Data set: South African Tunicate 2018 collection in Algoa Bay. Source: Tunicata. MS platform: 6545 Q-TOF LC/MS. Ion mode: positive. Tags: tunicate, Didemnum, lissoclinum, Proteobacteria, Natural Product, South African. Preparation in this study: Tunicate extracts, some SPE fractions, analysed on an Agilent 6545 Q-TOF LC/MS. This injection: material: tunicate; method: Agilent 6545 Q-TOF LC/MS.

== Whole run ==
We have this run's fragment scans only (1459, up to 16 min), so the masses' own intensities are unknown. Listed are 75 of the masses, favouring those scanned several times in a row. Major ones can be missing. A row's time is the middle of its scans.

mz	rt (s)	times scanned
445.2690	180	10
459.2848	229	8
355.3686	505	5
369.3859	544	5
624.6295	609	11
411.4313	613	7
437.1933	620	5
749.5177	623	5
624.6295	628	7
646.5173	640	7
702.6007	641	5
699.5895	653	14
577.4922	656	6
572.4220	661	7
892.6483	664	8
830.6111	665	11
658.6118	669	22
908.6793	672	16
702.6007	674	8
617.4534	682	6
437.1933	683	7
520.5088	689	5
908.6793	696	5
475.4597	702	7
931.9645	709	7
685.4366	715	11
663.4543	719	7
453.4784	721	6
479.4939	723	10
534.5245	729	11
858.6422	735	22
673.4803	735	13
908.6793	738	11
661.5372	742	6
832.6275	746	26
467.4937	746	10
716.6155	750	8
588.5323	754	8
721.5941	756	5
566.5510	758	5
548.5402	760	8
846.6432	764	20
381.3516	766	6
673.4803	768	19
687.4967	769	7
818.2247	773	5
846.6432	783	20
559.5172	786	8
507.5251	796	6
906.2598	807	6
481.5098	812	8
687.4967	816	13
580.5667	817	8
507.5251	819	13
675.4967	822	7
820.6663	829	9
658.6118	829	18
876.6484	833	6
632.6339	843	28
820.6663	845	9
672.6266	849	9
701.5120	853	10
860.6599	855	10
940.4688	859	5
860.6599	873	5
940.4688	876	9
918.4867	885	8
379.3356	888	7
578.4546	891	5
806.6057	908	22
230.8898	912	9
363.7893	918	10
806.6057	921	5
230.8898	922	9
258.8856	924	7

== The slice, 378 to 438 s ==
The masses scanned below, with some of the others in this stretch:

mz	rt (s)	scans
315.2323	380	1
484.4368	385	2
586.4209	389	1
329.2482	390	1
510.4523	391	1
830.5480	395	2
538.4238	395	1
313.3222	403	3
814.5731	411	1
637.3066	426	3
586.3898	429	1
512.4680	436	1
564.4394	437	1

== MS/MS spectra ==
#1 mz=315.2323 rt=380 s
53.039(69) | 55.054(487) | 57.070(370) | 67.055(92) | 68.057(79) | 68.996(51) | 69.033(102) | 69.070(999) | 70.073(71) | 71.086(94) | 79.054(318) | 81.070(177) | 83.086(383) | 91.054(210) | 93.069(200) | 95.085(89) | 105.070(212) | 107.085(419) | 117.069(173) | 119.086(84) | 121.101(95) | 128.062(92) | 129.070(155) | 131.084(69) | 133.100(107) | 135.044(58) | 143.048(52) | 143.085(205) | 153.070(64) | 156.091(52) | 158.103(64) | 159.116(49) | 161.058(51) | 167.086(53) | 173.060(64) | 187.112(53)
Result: Composition C21H31O2+; not identified further. This scan alone may not settle the call. Confidence 0.91.
Annotated peaks: 53.039 C4H5+; 55.054 C4H7+; 57.070 C4H9+; 67.055 C5H7+; 68.996 C3HO2+; 69.033 C4H5O+; 69.070 C5H9+; 71.086 C5H11+; 79.054 C6H7+; 81.070 C6H9+; 83.086 C6H11+; 91.054 C7H7+; 93.069 C7H9+; 95.085 C7H11+; 105.070 C8H9+; 107.085 C8H11+; 119.086 C9H11+ loss of C12H20O2; 121.101 C9H13+ loss of C12H18O2; 129.070 C10H9+ loss of C11H22O2; 133.100 C10H13+ loss of C11H18O2; 135.044 C8H7O2+ loss of C13H24; 143.048 C10H7O+ loss of C11H24O; 143.085 C11H11+ loss of C10H20O2; 153.070 C12H9+; 159.116 C12H15+ loss of C9H16O2; 167.086 C13H11+; 173.060 C11H9O2+ loss of C10H22; 187.112 C13H15O+ loss of C8H16O

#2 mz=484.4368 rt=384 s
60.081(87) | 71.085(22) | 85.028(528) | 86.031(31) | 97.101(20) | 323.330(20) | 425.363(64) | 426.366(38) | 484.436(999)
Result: Level 3: CAR 22:0 | C29H57NO4 | [M+H]+.
Annotated peaks: 60.081 C3H10N+; 71.085 C5H11+; 85.028 C4H5O2+; 425.363 C26H49O4+ loss of C3H9N; 484.436 precursor

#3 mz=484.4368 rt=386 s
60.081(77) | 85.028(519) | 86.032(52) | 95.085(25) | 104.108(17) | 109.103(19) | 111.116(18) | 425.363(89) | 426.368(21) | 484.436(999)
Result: Lipid: CAR 22:0 (C29H57NO4, [M+H]+).
Annotated peaks: 60.081 C3H10N+; 85.028 C4H5O2+; 95.085 C7H11+; 425.363 C26H49O4+ loss of C3H9N; 484.436 precursor

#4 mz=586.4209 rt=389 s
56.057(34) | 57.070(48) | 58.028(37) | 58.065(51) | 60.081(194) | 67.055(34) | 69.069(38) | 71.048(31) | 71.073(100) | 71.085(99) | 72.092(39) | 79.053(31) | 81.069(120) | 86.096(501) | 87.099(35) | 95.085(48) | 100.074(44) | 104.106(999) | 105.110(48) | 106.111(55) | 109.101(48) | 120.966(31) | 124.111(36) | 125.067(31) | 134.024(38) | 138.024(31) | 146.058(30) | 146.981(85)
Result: A weak lead: LPC O-22:1, C30H62NO6P, [M+Na]+. Confidence 0.58.
Annotated peaks: 57.070 C4H9+; 58.065 C3H8N+; 60.081 C3H10N+; 71.085 C5H11+; 81.069 C6H9+; 86.096 C5H12N+; 95.085 C7H11+; 104.106 C5H14NO+; 109.101 C8H13+; 146.981 C2H5NaO4P+

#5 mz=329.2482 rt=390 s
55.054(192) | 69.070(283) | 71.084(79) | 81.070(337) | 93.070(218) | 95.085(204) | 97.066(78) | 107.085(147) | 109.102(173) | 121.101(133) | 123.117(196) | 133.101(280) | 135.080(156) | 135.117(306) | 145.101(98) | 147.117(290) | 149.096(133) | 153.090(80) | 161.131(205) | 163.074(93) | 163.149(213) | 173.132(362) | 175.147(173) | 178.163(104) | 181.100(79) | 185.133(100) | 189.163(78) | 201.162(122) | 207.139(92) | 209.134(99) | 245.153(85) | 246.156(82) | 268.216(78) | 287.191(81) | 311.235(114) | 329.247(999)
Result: Composition C22H33O2+; not identified further. Confidence 1.00.
Annotated peaks: 55.054 C4H7+; 69.070 C5H9+; 71.084 C5H11+; 81.070 C6H9+; 93.070 C7H9+; 95.085 C7H11+; 107.085 C8H11+; 121.101 C9H13+; 123.117 C9H15+; 133.101 C10H13+ loss of C12H20O2; 135.080 C9H11O+ loss of C13H22O; 135.117 C10H15+ loss of C12H18O2; 145.101 C11H13+ loss of C11H20O2; 147.117 C11H15+ loss of C11H18O2; 149.096 C10H13O+ loss of C12H20O; 153.090 C9H13O2+ loss of C13H20; 161.131 C12H17+ loss of C10H16O2; 163.074 C10H11O2+ loss of C12H22; 163.149 C12H19+ loss of C10H14O2; 173.132 C13H17+ loss of C9H16O2; 185.133 C14H17+ loss of C8H16O2; 189.163 C14H21+ loss of C8H12O2; 245.153 C16H21O2+ loss of C6H12; 311.235 C22H31O+ loss of H2O; 329.247 precursor

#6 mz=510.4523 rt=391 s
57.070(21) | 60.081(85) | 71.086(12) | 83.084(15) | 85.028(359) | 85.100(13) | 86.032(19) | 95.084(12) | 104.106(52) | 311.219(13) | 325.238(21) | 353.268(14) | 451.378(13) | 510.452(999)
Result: Lipid: CAR 24:1 (C31H59NO4, [M+H]+).
Annotated peaks: 57.070 C4H9+; 60.081 C3H10N+; 85.028 C4H5O2+; 104.106 C5H14NO+; 325.238 C19H33O4+ loss of C12H27N; 510.452 precursor

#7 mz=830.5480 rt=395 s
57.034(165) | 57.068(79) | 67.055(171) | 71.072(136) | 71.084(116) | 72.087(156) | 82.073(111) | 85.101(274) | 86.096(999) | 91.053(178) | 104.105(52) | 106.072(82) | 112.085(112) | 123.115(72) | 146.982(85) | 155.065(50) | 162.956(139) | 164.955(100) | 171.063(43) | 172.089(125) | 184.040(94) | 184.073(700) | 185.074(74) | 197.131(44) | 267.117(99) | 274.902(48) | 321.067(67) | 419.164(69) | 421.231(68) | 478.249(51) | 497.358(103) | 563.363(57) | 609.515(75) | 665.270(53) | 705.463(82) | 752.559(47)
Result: Small ions: 91.053 C7H7+, 86.096 C5H12N+, 85.101 C6H13+, 57.034 C3H5O+. Possible markers: 91.053 (benzyl or tropylium).

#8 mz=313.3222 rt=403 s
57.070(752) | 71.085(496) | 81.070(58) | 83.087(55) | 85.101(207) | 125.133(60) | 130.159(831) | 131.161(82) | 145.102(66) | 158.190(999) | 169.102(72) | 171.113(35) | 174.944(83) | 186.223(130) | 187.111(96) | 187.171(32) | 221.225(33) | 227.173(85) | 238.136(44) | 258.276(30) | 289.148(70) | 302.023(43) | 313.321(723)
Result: Likely formula C19H40N2O ([M+H]+, ion C19H41N2O+). Confidence 0.96. Class: Organic carbonic acids and derivatives.
Annotated peaks: 57.070 C4H9+; 71.085 C5H11+; 81.070 C6H9+; 85.101 C6H13+; 125.133 C9H17+ loss of C10H24N2O; 130.159 C8H20N+ loss of C11H21NO; 158.190 C10H24N+ loss of C9H17NO; 313.321 precursor
Chance of each structure for C19H40N2O [M+H]+: 1-decyl-3-octylurea, CCCCCCCCCCNC(=O)NCCCCCCCC, p=0.50; other, p=0.50

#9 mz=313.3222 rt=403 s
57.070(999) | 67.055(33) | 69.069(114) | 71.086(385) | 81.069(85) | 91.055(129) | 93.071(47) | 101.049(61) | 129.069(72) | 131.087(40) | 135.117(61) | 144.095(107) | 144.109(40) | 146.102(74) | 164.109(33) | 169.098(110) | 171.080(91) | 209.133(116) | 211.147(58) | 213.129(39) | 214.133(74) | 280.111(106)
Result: Likely formula C19H40N2O ([M+H]+, ion C19H41N2O+). This scan alone may not settle the call. Confidence 0.82.
Annotated peaks: 57.070 C4H9+; 69.069 C5H9+; 71.086 C5H11+; 81.069 C6H9+; 91.055 C7H7+; 93.071 C7H9+; 135.117 C10H15+
Chance of each structure for C19H40N2O [M+H]+: octadecylurea, CCCCCCCCCCCCCCCCCCNC(N)=O, p=0.24; other, p=0.76

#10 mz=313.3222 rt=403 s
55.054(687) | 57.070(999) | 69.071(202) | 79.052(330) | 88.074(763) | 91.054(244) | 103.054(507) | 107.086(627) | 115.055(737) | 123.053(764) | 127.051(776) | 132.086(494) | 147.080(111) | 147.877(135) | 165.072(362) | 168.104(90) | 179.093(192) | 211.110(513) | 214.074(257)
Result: Best ion formula, uncertain: C19H41N2O+. This scan alone may not settle the call. Some main peaks are unassigned, so the spectrum may be mixed.

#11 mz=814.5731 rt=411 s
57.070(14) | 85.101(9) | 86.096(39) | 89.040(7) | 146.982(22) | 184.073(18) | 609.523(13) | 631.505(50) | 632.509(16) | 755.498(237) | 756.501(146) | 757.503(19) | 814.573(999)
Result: Probably PC O-38:6, C46H82NO7P, as [M+Na]+. Confidence 0.78.
Annotated peaks: 57.070 C4H9+; 86.096 C5H12N+; 146.982 C2H5NaO4P+; 755.498 C43H73NaO7P+ loss of C3H9N; 756.501 C43H74NaO7P+•; 814.573 precursor

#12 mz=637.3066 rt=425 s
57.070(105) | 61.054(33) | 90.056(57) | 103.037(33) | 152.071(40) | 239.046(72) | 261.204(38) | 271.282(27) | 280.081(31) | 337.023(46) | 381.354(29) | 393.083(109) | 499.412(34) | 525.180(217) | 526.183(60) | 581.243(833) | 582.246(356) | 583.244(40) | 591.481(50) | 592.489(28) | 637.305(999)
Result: Likely formula C33H50O8P2 ([M+H]+, ion C33H51O8P2+). This scan alone may not settle the call. Confidence 0.74.
Annotated peaks: 57.070 C4H9+; 239.046 C11H12O4P+; 337.023 C11H15O8P2+; 525.180 C25H35O8P2+ loss of C8H16; 581.243 C29H43O8P2+ loss of C4H8; 637.305 precursor
Chance of each structure for C33H50O8P2 [M+H]+: CC(C)(C)c1ccc(OP2(=O)OCC3(CO2)COP(=O)(Oc2ccc(C(C)(C)C)cc2C(C)(C)C)OC3)c(C(C)(C)C)c1, p=0.35; other, p=0.65

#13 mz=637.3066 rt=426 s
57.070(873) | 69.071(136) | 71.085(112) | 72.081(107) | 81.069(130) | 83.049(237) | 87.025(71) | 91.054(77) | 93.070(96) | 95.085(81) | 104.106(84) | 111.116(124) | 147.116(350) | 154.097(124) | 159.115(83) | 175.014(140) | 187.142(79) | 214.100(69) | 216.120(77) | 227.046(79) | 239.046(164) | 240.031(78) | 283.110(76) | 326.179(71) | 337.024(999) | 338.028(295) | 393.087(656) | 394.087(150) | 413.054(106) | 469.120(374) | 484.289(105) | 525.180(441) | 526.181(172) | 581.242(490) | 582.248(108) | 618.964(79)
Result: Likely formula C33H50O8P2 ([M+H]+, ion C33H51O8P2+). Confidence 0.73.
Annotated peaks: 57.070 C4H9+; 71.085 C5H11+; 81.069 C6H9+; 83.049 C5H7O+; 91.054 C7H7+; 93.070 C7H9+; 95.085 C7H11+; 111.116 C8H15+; 147.116 C11H15+; 227.046 C10H12O4P+; 239.046 C11H12O4P+; 393.087 C15H23O8P2+; 413.054 C17H19O8P2+; 525.180 C25H35O8P2+ loss of C8H16; 581.242 C29H43O8P2+ loss of C4H8
Chance of each structure for C33H50O8P2 [M+H]+: CC(C)(C)c1ccc(OP2(=O)OCC3(CO2)COP(=O)(Oc2ccc(C(C)(C)C)cc2C(C)(C)C)OC3)c(C(C)(C)C)c1, p=0.48; other, p=0.52

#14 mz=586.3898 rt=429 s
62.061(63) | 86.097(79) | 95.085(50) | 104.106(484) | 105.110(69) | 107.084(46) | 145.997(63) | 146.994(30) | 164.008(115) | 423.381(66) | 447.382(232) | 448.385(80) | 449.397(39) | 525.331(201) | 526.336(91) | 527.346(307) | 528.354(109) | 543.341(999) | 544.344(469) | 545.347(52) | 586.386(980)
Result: Small ions: 104.106 C5H14NO+, 95.085 C7H11+. Possible markers: 104.106 (choline).

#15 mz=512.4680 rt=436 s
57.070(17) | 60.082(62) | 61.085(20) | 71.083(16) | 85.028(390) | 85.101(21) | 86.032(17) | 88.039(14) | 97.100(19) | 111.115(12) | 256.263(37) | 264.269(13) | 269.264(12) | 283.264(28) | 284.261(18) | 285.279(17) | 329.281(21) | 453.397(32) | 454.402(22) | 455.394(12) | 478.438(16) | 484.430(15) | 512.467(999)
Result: [M+H]+ of CAR 24:0, C31H61NO4 (rule-based lipid annotation).
Annotated peaks: 57.070 C4H9+; 85.028 C4H5O2+; 85.101 C6H13+; 256.263 C16H34NO+; 283.264 C18H35O2+; 285.279 C18H37O2+; 512.467 precursor

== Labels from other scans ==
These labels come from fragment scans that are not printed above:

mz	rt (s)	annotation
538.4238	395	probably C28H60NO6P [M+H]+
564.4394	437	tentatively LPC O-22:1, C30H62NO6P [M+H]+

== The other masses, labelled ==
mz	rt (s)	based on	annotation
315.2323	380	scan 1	probably C21H31O2+
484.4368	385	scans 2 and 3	CAR 22:0, C29H57NO4 [M+H]+
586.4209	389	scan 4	tentatively LPC O-22:1, C30H62NO6P [M+Na]+
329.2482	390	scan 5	C22H33O2+
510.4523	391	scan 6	CAR 24:1, C31H59NO4 [M+H]+
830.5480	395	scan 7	unknown
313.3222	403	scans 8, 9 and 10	probably C19H40N2O [M+H]+
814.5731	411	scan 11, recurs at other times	likely PC O-38:6, C46H82NO7P [M+Na]+ (perhaps background, or a peak's tail)
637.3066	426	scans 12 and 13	probably C33H50O8P2 [M+H]+
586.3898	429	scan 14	unknown
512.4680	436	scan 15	CAR 24:0, C31H61NO4 [M+H]+